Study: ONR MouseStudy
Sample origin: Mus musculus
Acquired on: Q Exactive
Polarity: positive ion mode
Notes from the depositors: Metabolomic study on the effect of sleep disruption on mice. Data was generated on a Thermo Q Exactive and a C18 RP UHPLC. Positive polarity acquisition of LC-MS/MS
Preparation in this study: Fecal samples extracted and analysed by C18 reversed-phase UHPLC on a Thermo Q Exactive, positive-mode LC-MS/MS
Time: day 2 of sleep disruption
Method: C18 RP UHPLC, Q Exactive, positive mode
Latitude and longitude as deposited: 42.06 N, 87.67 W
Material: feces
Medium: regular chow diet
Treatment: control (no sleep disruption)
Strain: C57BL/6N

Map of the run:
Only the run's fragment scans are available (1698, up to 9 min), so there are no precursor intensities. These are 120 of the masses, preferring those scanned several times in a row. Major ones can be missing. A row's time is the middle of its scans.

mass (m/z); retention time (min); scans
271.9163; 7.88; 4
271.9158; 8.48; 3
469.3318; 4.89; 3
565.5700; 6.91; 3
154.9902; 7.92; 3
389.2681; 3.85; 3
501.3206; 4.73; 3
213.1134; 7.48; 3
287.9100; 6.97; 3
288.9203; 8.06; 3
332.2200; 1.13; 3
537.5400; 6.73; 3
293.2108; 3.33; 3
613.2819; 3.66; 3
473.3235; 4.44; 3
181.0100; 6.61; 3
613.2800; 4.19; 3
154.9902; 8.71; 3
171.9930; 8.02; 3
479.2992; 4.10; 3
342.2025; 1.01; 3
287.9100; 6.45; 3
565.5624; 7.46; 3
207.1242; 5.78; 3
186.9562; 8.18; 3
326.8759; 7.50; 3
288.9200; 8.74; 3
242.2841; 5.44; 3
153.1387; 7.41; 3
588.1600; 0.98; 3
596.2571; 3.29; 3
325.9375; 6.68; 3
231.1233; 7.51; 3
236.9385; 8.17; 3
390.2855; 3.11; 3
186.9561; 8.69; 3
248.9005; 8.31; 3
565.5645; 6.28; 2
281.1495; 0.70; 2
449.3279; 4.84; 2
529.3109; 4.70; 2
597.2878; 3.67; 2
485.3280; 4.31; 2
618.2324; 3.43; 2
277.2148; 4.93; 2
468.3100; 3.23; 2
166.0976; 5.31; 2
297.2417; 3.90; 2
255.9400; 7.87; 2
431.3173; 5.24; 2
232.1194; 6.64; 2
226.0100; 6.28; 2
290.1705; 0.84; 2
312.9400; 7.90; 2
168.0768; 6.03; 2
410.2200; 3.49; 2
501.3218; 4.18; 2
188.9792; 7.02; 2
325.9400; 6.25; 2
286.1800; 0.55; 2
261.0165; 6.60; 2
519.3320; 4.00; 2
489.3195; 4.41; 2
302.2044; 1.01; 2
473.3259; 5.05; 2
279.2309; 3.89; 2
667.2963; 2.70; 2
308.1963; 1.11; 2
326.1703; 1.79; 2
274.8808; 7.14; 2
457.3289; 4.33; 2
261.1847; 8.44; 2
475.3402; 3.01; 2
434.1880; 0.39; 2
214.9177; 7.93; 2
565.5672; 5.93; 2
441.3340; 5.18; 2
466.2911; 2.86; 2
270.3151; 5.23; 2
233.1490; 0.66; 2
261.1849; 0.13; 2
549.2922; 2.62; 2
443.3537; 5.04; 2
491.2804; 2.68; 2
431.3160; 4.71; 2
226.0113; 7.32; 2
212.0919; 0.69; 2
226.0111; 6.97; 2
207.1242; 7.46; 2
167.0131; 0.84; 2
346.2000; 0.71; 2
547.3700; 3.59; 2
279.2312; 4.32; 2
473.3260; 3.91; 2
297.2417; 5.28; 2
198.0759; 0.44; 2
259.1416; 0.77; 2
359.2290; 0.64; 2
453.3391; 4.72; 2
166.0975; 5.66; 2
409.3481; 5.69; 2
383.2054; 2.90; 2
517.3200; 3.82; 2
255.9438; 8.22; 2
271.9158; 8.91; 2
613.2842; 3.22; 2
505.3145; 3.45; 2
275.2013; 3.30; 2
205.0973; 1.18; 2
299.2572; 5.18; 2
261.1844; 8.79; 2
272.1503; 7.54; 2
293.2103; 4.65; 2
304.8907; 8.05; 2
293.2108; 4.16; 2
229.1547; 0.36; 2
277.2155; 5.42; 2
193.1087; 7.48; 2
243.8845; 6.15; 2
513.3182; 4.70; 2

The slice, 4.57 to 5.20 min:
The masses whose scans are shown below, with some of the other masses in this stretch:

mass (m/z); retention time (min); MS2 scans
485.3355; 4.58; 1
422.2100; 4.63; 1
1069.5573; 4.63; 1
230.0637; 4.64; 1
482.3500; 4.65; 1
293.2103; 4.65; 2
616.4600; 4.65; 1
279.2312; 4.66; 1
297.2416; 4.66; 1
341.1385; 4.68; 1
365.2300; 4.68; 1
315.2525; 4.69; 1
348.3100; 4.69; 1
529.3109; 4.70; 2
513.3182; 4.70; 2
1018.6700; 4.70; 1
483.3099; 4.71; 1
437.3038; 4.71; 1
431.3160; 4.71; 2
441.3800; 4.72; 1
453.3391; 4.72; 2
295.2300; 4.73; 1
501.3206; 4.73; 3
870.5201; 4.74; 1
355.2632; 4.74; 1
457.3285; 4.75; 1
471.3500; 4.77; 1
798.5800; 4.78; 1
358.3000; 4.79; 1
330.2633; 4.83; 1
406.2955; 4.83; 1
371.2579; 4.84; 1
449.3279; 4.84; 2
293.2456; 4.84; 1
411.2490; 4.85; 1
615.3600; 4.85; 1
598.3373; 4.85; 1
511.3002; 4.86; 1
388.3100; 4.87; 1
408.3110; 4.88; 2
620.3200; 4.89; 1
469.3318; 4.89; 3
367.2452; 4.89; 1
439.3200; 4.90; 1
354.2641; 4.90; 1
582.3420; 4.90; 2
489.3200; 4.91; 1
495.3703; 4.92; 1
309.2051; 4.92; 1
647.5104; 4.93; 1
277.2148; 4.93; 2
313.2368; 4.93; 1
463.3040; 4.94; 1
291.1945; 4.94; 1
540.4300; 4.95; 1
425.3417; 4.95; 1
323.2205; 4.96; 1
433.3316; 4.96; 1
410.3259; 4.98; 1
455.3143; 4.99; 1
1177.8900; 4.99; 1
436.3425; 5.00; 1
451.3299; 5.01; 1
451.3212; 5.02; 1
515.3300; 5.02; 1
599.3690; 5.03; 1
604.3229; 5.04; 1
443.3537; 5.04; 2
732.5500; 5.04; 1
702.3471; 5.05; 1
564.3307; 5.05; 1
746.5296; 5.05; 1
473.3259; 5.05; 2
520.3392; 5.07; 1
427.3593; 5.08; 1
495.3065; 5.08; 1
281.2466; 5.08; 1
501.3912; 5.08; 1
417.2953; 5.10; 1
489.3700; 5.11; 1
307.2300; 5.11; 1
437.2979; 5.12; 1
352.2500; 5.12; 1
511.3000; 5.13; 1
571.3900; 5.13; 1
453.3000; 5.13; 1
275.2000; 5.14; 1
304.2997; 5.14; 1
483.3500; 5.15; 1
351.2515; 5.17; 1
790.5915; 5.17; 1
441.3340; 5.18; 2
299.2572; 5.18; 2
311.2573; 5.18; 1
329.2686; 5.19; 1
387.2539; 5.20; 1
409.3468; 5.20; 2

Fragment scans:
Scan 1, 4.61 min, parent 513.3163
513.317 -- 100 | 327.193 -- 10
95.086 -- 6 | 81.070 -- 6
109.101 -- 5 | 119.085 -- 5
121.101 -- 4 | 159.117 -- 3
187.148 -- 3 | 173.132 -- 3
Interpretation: C29H46NaO6+; most likely C29H46O6 as [M+Na]+. No structure assigned. This scan alone may not settle the call.
Fragment ions:
  m/z 513.317 C29H46NaO6+ precursor
  m/z 187.148 C14H19+
  m/z 173.132 C13H17+
  m/z 159.117 C12H15+
  m/z 119.085 C9H11+
  m/z 109.101 C8H13+
  m/z 95.086 C7H11+
  m/z 81.070 C6H9+

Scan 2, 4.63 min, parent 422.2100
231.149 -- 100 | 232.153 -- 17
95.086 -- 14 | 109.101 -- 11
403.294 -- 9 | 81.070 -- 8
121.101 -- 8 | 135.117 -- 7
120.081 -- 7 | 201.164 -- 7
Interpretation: C24H28N3O4+; most likely C24H27N3O4 as [M+H]+. No structure assigned.
Fragment ions:
  m/z 231.149 C14H19N2O+
  m/z 201.164 C15H21+
  m/z 135.117 C10H15+
  m/z 120.081 C8H10N+
  m/z 109.101 C8H13+
  m/z 95.086 C7H11+
  m/z 81.070 C6H9+

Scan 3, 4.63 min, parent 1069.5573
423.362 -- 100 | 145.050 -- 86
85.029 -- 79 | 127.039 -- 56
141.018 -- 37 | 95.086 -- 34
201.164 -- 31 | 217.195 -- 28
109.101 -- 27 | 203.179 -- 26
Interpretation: Likely Soyasaponin bg, CC1=C(O)C(=O)CC(OC2CC(C)(C)CC3C4=CCC5C6(C)CCC(OC7OC(C(=O)O)C(O)C(O)C7OC7OC(CO)C(O)C(O)C7OC7OC(C)C(O)C(O)C7O)C(C)(CO)C6CCC5(C)C4(C)CCC23C)O1 or a close isomer (C54H84O21, [M+H]+).
Structure candidates, most likely first:
  Soyasaponin bg, CC1=C(O)C(=O)CC(OC2CC(C)(C)CC3C4=CCC5C6(C)CCC(OC7OC(C(=O)O)C(O)C(O)C7OC7OC(CO)C(O)C(O)C7OC7OC(C)C(O)C(O)C7O)C(C)(CO)C6CCC5(C)C4(C)CCC23C)O1 as [M+H]+: 0.21
  Primulic acid, CC1OC(OC2C(OC3CCC4(C)C(CCC5(C)C4CC=C4C6CC(C)(C)CCC6(CO)C(O)CC45C)C3(C)C)OC(C(=O)O)C(OC3OC(COC4OC(CO)C(O)C(O)C4O)C(O)C(O)C3O)C2O)C(O)C(O)C1O as [M+H-2H2O]+: 0.03
  other: 0.76
Fragment ions:
  m/z 423.362 C30H47O+
  m/z 217.195 C16H25+
  m/z 203.179 C15H23+
  m/z 201.164 C15H21+
  m/z 145.050 C6H9O4+
  m/z 141.018 C6H5O4+
  m/z 127.039 C6H7O3+
  m/z 109.101 C8H13+
  m/z 95.086 C7H11+
  m/z 85.029 C4H5O2+

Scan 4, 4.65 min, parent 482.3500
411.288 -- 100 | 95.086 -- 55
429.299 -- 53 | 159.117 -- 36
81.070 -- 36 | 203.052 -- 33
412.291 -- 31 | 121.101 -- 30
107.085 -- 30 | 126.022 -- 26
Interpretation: C27H48NO6+; most likely C27H44O6 as [M+NH4]+. No structure assigned. Class: Steroids and steroid derivatives.
Structure candidates for C27H44O6 [M+NH4]+, most likely first:
  CC(CC=CC(CO)C(=O)O)C1CCC2C3C(O)CC4CC(O)CCC4(C)C3CC(O)C12C: 0.15
  other: 0.85
Fragment ions:
  m/z 429.299 C27H41O4+
  m/z 411.288 C27H39O3+
  m/z 159.117 C12H15+
  m/z 107.085 C8H11+
  m/z 95.086 C7H11+
  m/z 81.070 C6H9+

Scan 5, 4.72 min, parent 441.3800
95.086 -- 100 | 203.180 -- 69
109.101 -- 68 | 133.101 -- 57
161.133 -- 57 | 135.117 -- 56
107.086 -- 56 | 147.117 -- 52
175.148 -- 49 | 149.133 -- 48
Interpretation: Formula candidates: C24H49N4O3+ 0.79; C29H49N2O+ 0.10. Top candidate: [M+H]+ of C24H48N4O3. If C24H49N4O3+: fragments: 203.180 C15H23+, 175.148 C13H19+, 161.133 C12H17+, 149.133 C11H17+, 147.117 C11H15+, 135.117 C10H15+, 133.101 C10H13+, 109.101 C8H13+, 107.086 C8H11+, 95.086 C7H11+.

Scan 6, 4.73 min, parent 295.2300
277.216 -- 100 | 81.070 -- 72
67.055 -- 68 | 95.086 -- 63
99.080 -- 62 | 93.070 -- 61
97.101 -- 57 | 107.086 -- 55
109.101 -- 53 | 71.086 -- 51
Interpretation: Low-mass fragments fit 95.086 C7H11+, 93.070 C7H9+, 81.070 C6H9+, 71.086 C5H11+, 67.055 C5H7+.

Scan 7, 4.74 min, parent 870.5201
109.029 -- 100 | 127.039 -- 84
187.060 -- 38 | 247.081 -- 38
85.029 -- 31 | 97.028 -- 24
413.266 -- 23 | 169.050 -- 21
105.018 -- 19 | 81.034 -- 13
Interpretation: C45H76NO15+; most likely C45H72O15 as [M+NH4]+. No structure assigned. Class: Prenol lipids.
Fragment ions:
  m/z 413.266 C26H37O4+
  m/z 247.081 C10H15O7+
  m/z 187.060 C8H11O5+
  m/z 169.050 C8H9O4+
  m/z 127.039 C6H7O3+
  m/z 109.029 C6H5O2+
  m/z 105.018 C3H5O4+
  m/z 97.028 C5H5O2+
  m/z 85.029 C4H5O2+
  m/z 81.034 C5H5O+

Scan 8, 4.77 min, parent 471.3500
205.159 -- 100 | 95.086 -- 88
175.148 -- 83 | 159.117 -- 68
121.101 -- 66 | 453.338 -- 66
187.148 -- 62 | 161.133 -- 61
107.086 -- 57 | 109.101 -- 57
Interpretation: C30H47O4+; most likely C30H46O4 as [M+H]+. No structure assigned. Class: Prenol lipids. This scan alone may not settle the call.
Structure candidates for C30H46O4 [M+H]+, most likely first:
  C=C(C)C1CCC2(C(=O)O)CCC3(C)C(CCC4C5(C)CCC(=O)C(C)(C)C5C(O)CC43C)C12: 0.09
  Gypsogenin, CC1(C)CCC2(C(=O)O)CCC3(C)C(=CCC4C5(C)CCC(O)C(C)(C=O)C5CCC43C)C2C1: 0.06
  other: 0.85
Fragment ions:
  m/z 453.338 C30H45O3+
  m/z 205.159 C14H21O+
  m/z 187.148 C14H19+
  m/z 175.148 C13H19+
  m/z 161.133 C12H17+
  m/z 159.117 C12H15+
  m/z 109.101 C8H13+
  m/z 107.086 C8H11+
  m/z 95.086 C7H11+

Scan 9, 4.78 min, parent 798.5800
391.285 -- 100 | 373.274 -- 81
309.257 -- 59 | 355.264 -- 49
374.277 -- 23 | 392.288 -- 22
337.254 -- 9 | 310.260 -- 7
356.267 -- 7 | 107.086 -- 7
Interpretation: [2M+NH4]+ of C24H38O4; a weak lead is 12-Ketolithocholic acid, CC(CCC(=O)O)C1CCC2C3CCC4CC(O)CCC4(C)C3CC(=O)C12C or something close to it. This ion alone may not settle the call.
Fragment ions:
  m/z 391.285 C24H39O4+
  m/z 373.274 C24H37O3+
  m/z 355.264 C24H35O2+
  m/z 337.254 C24H33O+
  m/z 309.257 C23H33+
  m/z 107.086 C8H11+

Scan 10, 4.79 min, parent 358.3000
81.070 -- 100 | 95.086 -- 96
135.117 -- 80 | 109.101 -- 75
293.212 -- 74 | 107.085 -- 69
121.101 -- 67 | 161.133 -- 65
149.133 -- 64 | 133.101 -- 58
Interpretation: Low-mass fragments fit 149.133 C11H17+, 135.117 C10H15+, 133.101 C10H13+, 109.101 C8H13+, 95.086 C7H11+, 81.070 C6H9+.

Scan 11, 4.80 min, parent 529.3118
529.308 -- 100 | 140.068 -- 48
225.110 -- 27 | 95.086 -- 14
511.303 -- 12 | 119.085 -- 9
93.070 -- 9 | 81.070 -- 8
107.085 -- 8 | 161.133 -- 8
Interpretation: Mass differences fit H2O to 511.303. Low-mass fragments fit 161.133 C12H17+, 119.085 C9H11+, 107.085 C8H11+, 95.086 C7H11+, 93.070 C7H9+, 81.070 C6H9+.

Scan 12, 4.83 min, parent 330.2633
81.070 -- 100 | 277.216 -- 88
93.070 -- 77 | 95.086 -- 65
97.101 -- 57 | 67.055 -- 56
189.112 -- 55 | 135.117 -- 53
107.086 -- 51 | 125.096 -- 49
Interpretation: C18H36NO4+; most likely C18H32O4 as [M+NH4]+. No structure assigned.
Fragment ions:
  m/z 277.216 C18H29O2+
  m/z 189.112 C9H17O4+
  m/z 135.117 C10H15+
  m/z 125.096 C8H13O+
  m/z 107.086 C8H11+
  m/z 97.101 C7H13+
  m/z 95.086 C7H11+
  m/z 93.070 C7H9+
  m/z 81.070 C6H9+
  m/z 67.055 C5H7+

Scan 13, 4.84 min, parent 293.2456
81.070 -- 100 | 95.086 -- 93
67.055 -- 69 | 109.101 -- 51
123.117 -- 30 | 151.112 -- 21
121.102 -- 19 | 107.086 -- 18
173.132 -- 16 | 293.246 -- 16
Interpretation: Tentatively the lipid FA 18:3 methyl ester (C19H32O2, [M+H]+).
Fragment ions:
  m/z 293.246 C19H33O2+ precursor
  m/z 151.112 C10H15O+
  m/z 123.117 C9H15+
  m/z 109.101 C8H13+
  m/z 107.086 C8H11+
  m/z 95.086 C7H11+
  m/z 81.070 C6H9+
  m/z 67.055 C5H7+

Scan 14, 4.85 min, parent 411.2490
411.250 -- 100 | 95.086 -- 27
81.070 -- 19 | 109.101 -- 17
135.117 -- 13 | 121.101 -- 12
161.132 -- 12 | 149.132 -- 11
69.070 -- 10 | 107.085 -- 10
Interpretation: Formula candidates: C21H35N2O6+ 0.20. Low-mass fragments fit 161.132 C12H17+, 135.117 C10H15+, 109.101 C8H13+, 107.085 C8H11+, 95.086 C7H11+, 81.070 C6H9+, 69.070 C5H9+.

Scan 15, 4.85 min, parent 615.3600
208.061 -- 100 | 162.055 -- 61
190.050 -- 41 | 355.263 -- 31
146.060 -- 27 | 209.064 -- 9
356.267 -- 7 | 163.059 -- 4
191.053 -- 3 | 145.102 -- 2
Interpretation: Ion formula probably C34H51N2O8+. Class: Steroids and steroid derivatives.
Fragment ions:
  m/z 355.263 C24H35O2+
  m/z 208.061 C10H10NO4+
  m/z 190.050 C10H8NO3+
  m/z 162.055 C9H8NO2+
  m/z 146.060 C9H8NO+

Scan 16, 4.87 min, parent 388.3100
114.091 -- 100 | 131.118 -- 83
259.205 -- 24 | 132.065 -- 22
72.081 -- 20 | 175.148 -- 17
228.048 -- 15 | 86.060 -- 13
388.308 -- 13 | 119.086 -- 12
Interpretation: Low-mass fragments fit 132.065 C5H10NO3+, 119.086 C9H11+, 86.060 C4H8NO+, 72.081 C4H10N+.

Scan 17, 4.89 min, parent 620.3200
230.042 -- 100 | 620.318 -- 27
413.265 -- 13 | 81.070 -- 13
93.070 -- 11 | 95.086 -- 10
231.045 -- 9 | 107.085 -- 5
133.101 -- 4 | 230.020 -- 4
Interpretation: Formula candidates: C29H51NO11P+ 0.19. Low-mass fragments fit 95.086 C7H11+, 93.070 C7H9+, 81.070 C6H9+.

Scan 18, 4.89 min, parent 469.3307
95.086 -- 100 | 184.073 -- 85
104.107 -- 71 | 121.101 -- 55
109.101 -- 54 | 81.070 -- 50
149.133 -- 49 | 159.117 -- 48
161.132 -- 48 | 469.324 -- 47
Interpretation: Low-mass fragments fit 161.132 C12H17+, 159.117 C12H15+, 149.133 C11H17+, 109.101 C8H13+, 104.107 C5H14NO+, 95.086 C7H11+, 81.070 C6H9+.

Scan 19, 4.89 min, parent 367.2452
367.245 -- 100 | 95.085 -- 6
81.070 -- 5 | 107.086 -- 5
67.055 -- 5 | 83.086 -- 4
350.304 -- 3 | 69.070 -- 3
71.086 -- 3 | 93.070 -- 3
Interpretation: Ion formula probably C19H36NaO5+.
Fragment ions:
  m/z 367.245 C19H36NaO5+ precursor
  m/z 107.086 C8H11+
  m/z 95.085 C7H11+
  m/z 93.070 C7H9+
  m/z 83.086 C6H11+
  m/z 81.070 C6H9+
  m/z 71.086 C5H11+
  m/z 69.070 C5H9+
  m/z 67.055 C5H7+

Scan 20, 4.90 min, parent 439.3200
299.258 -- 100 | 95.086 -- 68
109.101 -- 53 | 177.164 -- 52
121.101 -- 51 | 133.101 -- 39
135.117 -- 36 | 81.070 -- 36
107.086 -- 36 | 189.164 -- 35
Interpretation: Ion formula probably C29H43O3+.
Fragment ions:
  m/z 299.258 C18H35O3+
  m/z 189.164 C14H21+
  m/z 177.164 C13H21+
  m/z 135.117 C10H15+
  m/z 133.101 C10H13+
  m/z 109.101 C8H13+
  m/z 107.086 C8H11+
  m/z 95.086 C7H11+
  m/z 81.070 C6H9+

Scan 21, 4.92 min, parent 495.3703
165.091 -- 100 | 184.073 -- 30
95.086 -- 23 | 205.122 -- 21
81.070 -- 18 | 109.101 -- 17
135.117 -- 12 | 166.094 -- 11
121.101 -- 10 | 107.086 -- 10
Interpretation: Low-mass fragments fit 135.117 C10H15+, 109.101 C8H13+, 107.086 C8H11+, 95.086 C7H11+, 81.070 C6H9+.

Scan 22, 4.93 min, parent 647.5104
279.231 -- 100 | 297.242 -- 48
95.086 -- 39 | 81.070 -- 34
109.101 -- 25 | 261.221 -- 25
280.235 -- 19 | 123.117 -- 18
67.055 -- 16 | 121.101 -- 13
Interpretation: Low-mass fragments fit 123.117 C9H15+, 109.101 C8H13+, 95.086 C7H11+, 81.070 C6H9+, 67.055 C5H7+.

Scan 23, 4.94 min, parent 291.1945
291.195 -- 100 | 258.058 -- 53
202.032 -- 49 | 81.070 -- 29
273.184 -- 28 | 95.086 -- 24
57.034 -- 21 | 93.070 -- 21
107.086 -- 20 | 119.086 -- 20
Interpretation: Ion formula probably C18H27O3+.
Fragment ions:
  m/z 291.195 C18H27O3+ precursor
  m/z 273.184 C18H25O2+
  m/z 119.086 C9H11+
  m/z 107.086 C8H11+
  m/z 95.086 C7H11+
  m/z 93.070 C7H9+
  m/z 81.070 C6H9+
  m/z 57.034 C3H5O+

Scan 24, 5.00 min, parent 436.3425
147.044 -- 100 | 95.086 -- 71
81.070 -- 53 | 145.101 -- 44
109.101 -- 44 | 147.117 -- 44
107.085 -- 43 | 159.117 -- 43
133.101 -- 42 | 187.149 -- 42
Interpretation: Ion formula probably C26H46NO4+. This scan alone may not settle the call.
Fragment ions:
  m/z 187.149 C14H19+
  m/z 159.117 C12H15+
  m/z 147.117 C11H15+
  m/z 147.044 C9H7O2+
  m/z 145.101 C11H13+
  m/z 133.101 C10H13+
  m/z 109.101 C8H13+
  m/z 107.085 C8H11+
  m/z 95.086 C7H11+
  m/z 81.070 C6H9+

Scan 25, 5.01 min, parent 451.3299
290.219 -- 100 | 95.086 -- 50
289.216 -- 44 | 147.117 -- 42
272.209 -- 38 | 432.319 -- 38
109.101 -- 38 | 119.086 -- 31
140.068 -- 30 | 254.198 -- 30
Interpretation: Ion formula probably C27H45O5+. The selected precursor is its M+2 isotope peak.

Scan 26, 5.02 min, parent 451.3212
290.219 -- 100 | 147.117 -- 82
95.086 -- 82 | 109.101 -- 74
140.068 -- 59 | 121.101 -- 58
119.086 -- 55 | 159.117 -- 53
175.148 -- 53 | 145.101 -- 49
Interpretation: Composition C30H43O3+; not identified further.
Fragment ions:
  m/z 175.148 C13H19+
  m/z 159.117 C12H15+
  m/z 147.117 C11H15+
  m/z 145.101 C11H13+
  m/z 119.086 C9H11+
  m/z 109.101 C8H13+
  m/z 95.086 C7H11+

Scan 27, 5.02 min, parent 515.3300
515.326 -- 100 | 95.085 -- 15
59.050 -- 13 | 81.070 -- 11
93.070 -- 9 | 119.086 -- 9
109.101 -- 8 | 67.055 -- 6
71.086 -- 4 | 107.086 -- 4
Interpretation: Low-mass fragments fit 119.086 C9H11+, 109.101 C8H13+, 107.086 C8H11+, 95.085 C7H11+, 93.070 C7H9+, 81.070 C6H9+, 71.086 C5H11+, 67.055 C5H7+, 59.050 C3H7O+.

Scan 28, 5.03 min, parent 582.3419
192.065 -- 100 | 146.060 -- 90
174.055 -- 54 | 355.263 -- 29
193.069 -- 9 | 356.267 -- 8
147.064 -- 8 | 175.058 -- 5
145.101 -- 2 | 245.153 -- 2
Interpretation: C34H48NO7+; most likely C34H47NO7 as [M+H]+. No structure assigned. Class: Steroids and steroid derivatives. This scan alone may not settle the call.
Structure candidates for C34H47NO7 [M+H]+, most likely first:
  CC(CCC(=O)O)C1CCC2C3C(O)CC4CC(OC(=O)CC5C(=O)Nc6ccccc65)CCC4(C)C3CC(O)C12C (in silico): 0.15
  other: 0.85
Fragment ions:
  m/z 355.263 C24H35O2+
  m/z 192.065 C10H10NO3+
  m/z 174.055 C10H8NO2+
  m/z 146.060 C9H8NO+

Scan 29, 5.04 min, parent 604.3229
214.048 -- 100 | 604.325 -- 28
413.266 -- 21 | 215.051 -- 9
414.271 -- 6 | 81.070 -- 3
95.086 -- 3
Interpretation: Ion formula probably C34H47NNaO7+.
Structure candidates for C34H47NO7 [M+Na]+, most likely first:
  CC(CCC(=O)O)C1CCC2C3C(O)CC4CC(OC(=O)CC5C(=O)Nc6ccccc65)CCC4(C)C3CC(O)C12C (in silico): 0.23
  other: 0.77
Fragment ions:
  m/z 604.325 C34H47NNaO7+ precursor
  m/z 214.048 C10H9NNaO3+

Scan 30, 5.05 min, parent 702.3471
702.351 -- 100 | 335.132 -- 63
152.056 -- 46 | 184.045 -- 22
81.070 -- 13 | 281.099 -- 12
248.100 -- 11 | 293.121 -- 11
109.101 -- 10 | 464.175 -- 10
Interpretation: Low-mass fragments fit 109.101 C8H13+, 81.070 C6H9+.

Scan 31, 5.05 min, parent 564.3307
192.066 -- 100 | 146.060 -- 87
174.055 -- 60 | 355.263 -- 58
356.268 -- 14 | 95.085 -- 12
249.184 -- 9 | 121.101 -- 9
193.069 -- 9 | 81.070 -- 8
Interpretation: Ion formula probably C34H46NO6+.
Fragment ions:
  m/z 355.263 C24H35O2+
  m/z 249.184 C16H25O2+
  m/z 192.066 C10H10NO3+
  m/z 174.055 C10H8NO2+
  m/z 146.060 C9H8NO+
  m/z 95.085 C7H11+
  m/z 81.070 C6H9+

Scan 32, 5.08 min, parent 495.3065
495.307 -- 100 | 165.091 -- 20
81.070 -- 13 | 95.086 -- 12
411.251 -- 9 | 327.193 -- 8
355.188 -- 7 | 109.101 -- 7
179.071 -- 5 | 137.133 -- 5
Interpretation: C29H44NaO5+; most likely C29H44O5 as [M+Na]+. No structure assigned. This ion alone may not settle the call.
Fragment ions:
  m/z 495.307 C29H44NaO5+ precursor
  m/z 179.071 C10H11O3+
  m/z 165.091 C10H13O2+
  m/z 137.133 C10H17+
  m/z 109.101 C8H13+
  m/z 95.086 C7H11+
  m/z 81.070 C6H9+

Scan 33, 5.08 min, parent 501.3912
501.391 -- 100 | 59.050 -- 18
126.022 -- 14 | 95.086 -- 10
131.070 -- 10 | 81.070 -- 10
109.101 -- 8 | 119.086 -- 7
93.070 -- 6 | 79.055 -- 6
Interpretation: Low-mass fragments fit 119.086 C9H11+, 109.101 C8H13+, 95.086 C7H11+, 93.070 C7H9+, 81.070 C6H9+, 79.055 C6H7+, 59.050 C3H7O+.

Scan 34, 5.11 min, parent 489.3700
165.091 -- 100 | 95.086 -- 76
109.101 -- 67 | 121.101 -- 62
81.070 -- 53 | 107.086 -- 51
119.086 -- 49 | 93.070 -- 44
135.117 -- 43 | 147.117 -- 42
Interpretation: Formula candidates: C34H49O2+ 0.35. Low-mass fragments fit 147.117 C11H15+, 135.117 C10H15+, 119.086 C9H11+, 109.101 C8H13+, 107.086 C8H11+, 95.086 C7H11+, 93.070 C7H9+, 81.070 C6H9+.

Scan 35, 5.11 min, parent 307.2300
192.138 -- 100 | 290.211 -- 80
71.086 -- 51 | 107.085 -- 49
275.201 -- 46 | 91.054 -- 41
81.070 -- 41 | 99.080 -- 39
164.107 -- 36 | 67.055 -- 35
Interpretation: Low-mass fragments fit 107.085 C8H11+, 91.054 C7H7+, 81.070 C6H9+, 71.086 C5H11+, 67.055 C5H7+.

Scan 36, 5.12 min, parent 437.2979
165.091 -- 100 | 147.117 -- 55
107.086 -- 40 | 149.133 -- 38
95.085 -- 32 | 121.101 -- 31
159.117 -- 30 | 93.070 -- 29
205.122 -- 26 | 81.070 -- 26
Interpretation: Formula candidates: C24H41N2O5+ 0.34. Low-mass fragments fit 159.117 C12H15+, 149.133 C11H17+, 147.117 C11H15+, 107.086 C8H11+, 95.085 C7H11+, 93.070 C7H9+, 81.070 C6H9+.

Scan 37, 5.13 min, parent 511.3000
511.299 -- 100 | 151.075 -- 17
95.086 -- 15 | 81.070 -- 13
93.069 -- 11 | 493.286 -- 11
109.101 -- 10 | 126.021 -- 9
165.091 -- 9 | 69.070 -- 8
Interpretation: Low-mass fragments fit 109.101 C8H13+, 95.086 C7H11+, 81.070 C6H9+, 69.070 C5H9+.

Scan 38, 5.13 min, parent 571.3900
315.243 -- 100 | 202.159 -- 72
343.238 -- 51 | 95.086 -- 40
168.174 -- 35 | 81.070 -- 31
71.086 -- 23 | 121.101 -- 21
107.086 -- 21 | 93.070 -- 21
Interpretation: Low-mass fragments fit 168.174 C11H22N+, 107.086 C8H11+, 95.086 C7H11+, 93.070 C7H9+, 81.070 C6H9+, 71.086 C5H11+.

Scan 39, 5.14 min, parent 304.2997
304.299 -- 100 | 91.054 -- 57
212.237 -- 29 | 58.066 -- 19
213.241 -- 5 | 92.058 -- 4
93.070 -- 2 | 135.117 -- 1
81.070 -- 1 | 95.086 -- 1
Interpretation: Likely Benzododecinium, CCCCCCCCCCCC[N+](C)(C)Cc1ccccc1 or a close isomer (C21H38N, [M]+). Class: Benzene and substituted derivatives.
Fragment ions:
  m/z 304.299 C21H38N+ precursor
  m/z 212.237 C14H30N+
  m/z 91.054 C7H7+
  m/z 58.066 C3H8N+

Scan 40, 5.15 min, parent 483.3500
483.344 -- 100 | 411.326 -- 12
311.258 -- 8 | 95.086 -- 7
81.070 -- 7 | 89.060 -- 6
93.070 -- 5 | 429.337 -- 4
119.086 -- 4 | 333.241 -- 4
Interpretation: Low-mass fragments fit 119.086 C9H11+, 95.086 C7H11+, 93.070 C7H9+, 89.060 C4H9O2+, 81.070 C6H9+.

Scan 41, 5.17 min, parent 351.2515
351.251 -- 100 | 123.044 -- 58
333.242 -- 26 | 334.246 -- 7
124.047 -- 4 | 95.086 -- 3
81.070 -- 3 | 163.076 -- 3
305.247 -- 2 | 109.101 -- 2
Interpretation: Ion formula probably C21H35O4+. This scan alone may not settle the call.
Fragment ions:
  m/z 351.251 C21H35O4+ precursor
  m/z 333.242 C21H33O3+
  m/z 305.247 C20H33O2+
  m/z 163.076 C10H11O2+
  m/z 123.044 C7H7O2+
  m/z 95.086 C7H11+
  m/z 81.070 C6H9+

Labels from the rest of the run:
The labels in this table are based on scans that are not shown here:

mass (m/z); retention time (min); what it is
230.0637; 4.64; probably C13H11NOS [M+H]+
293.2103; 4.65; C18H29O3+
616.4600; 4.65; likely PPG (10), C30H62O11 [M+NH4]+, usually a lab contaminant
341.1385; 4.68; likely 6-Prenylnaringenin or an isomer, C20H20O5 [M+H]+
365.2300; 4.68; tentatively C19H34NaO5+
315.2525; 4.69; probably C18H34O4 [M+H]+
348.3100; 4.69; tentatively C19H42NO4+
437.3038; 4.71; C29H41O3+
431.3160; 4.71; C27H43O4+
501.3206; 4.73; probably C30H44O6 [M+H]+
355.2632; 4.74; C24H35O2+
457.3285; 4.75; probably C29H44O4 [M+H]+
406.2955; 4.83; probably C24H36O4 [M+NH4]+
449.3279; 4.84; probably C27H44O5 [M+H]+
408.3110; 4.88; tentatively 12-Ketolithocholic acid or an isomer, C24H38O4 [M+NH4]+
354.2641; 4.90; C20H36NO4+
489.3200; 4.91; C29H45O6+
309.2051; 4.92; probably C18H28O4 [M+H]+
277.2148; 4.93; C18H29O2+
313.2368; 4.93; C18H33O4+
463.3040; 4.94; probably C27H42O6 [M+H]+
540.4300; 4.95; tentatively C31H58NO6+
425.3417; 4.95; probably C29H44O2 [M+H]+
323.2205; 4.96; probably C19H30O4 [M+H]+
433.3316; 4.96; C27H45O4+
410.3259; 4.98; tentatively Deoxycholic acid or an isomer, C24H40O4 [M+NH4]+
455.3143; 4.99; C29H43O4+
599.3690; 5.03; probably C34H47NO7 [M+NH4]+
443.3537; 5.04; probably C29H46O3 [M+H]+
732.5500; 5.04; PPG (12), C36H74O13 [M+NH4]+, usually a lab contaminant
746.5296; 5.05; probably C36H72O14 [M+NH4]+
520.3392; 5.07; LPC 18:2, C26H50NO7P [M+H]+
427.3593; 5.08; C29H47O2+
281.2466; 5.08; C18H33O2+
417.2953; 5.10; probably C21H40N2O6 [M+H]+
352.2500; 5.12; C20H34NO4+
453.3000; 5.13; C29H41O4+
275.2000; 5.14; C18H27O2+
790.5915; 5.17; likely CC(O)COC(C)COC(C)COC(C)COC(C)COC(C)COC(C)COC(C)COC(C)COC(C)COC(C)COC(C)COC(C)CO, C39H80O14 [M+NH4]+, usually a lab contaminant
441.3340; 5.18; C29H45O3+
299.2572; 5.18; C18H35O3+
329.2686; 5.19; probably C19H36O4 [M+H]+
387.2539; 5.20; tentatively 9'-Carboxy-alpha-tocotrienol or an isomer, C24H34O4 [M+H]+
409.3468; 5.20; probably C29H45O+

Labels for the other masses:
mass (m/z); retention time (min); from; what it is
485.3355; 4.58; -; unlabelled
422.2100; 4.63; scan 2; probably C24H27N3O4 [M+H]+
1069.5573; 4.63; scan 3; likely Soyasaponin bg or an isomer, C54H84O21 [M+H]+
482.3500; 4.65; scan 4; probably C27H44O6 [M+NH4]+
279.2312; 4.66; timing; probably [M+H-2H2O]+ of the molecule that gives 315.2525 (C18H34O4)
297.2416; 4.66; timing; probably [M+H-H2O]+ of the molecule that gives 315.2525 (C18H34O4)
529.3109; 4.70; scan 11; unlabelled
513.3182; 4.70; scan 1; probably C29H46O6 [M+Na]+
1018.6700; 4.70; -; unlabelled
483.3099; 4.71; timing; probably [M+H-H2O]+ of the molecule that gives 501.3206 (C30H44O6)
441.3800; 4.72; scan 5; unlabelled
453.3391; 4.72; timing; probably [M+H-H2O]+ of the molecule that gives 471.3500 (C30H46O4)
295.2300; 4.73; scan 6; unlabelled
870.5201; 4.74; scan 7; probably C45H72O15 [M+NH4]+
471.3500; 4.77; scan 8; probably C30H46O4 [M+H]+
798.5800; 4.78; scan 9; tentatively 12-Ketolithocholic acid or an isomer, C24H38O4 [2M+NH4]+
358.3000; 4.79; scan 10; unlabelled
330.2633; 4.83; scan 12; probably C18H32O4 [M+NH4]+
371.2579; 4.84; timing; probably [M+H-H2O]+ of the molecule that gives 406.2955 (C24H36O4)
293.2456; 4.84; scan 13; tentatively FA 18:3 methyl ester, C19H32O2 [M+H]+
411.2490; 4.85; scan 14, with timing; probably [M+Na]+ of the molecule that gives 406.2955 (C24H36O4)
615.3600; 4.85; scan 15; tentatively C34H51N2O8+
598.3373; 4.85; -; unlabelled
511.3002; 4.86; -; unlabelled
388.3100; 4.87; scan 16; unlabelled
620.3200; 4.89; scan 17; unlabelled
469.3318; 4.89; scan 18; unlabelled
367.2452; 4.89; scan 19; tentatively C19H36NaO5+
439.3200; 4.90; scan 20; tentatively C29H43O3+
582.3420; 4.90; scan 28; probably C34H47NO7 [M+H]+
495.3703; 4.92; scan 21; unlabelled
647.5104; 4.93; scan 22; unlabelled
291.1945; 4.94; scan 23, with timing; probably [M+H-H2O]+ of the molecule that gives 309.2051 (C18H28O4)
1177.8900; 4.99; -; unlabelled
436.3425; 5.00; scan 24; tentatively C26H46NO4+
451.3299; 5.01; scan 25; perhaps an isotope peak of C27H45O5+
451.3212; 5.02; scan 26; C30H43O3+
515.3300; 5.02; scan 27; unlabelled
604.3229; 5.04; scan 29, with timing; probably [M+Na]+ of the molecule that gives 599.3690 (C34H47NO7)
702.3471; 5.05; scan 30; unlabelled
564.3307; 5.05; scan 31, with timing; probably [M+H-H2O]+ of the molecule that gives 599.3690 (C34H47NO7)
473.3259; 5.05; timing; probably [M+H]+ of the molecule that gives 495.3065 (C29H44O5)
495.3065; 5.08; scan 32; probably C29H44O5 [M+Na]+
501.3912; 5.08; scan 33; unlabelled
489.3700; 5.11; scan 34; unlabelled
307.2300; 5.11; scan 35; unlabelled
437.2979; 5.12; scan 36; unlabelled
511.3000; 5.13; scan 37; unlabelled
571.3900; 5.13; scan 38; unlabelled
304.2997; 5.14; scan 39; likely Benzododecinium or an isomer, C21H38N [M]+, usually a lab contaminant
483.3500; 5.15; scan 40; unlabelled
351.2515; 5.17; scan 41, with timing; tentatively C21H35O4+, though it may just be [M+Na]+ of the molecule that gives 329.2686 (C19H36O4)
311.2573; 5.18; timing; probably [M+H-H2O]+ of the molecule that gives 329.2686 (C19H36O4)

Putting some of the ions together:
- At 4.69 min, 3 masses probably come from one molecule, C18H34O4: 315.2525 [M+H]+, 297.2416 [M+H-H2O]+ and 279.2312 [M+H-2H2O]+.
- At 4.73 min, 2 masses probably come from one molecule, C30H44O6: 501.3206 [M+H]+ and 483.3099 [M+H-H2O]+.
- At 4.77 min, 2 masses probably come from one molecule, C30H46O4: 471.3500 [M+H]+ and 453.3391 [M+H-H2O]+.
- At 4.83 min, 3 masses probably come from one molecule, C24H36O4: 406.2955 [M+NH4]+, 411.2490 [M+Na]+ and 371.2579 [M+H-H2O]+.
- At 4.92 min, 2 masses probably come from one molecule, C18H28O4: 309.2051 [M+H]+ and 291.1945 [M+H-H2O]+.
- At 5.03 min, 3 masses probably come from one molecule, C34H47NO7: 599.3690 [M+NH4]+, 604.3229 [M+Na]+ and 564.3307 [M+H-H2O]+.
- At 5.08 min, 2 masses probably come from one molecule, C29H44O5: 495.3065 [M+Na]+ and 473.3259 [M+H]+.
- At 5.19 min, 2 masses probably come from one molecule, C19H36O4: 329.2686 [M+H]+ and 311.2573 [M+H-H2O]+.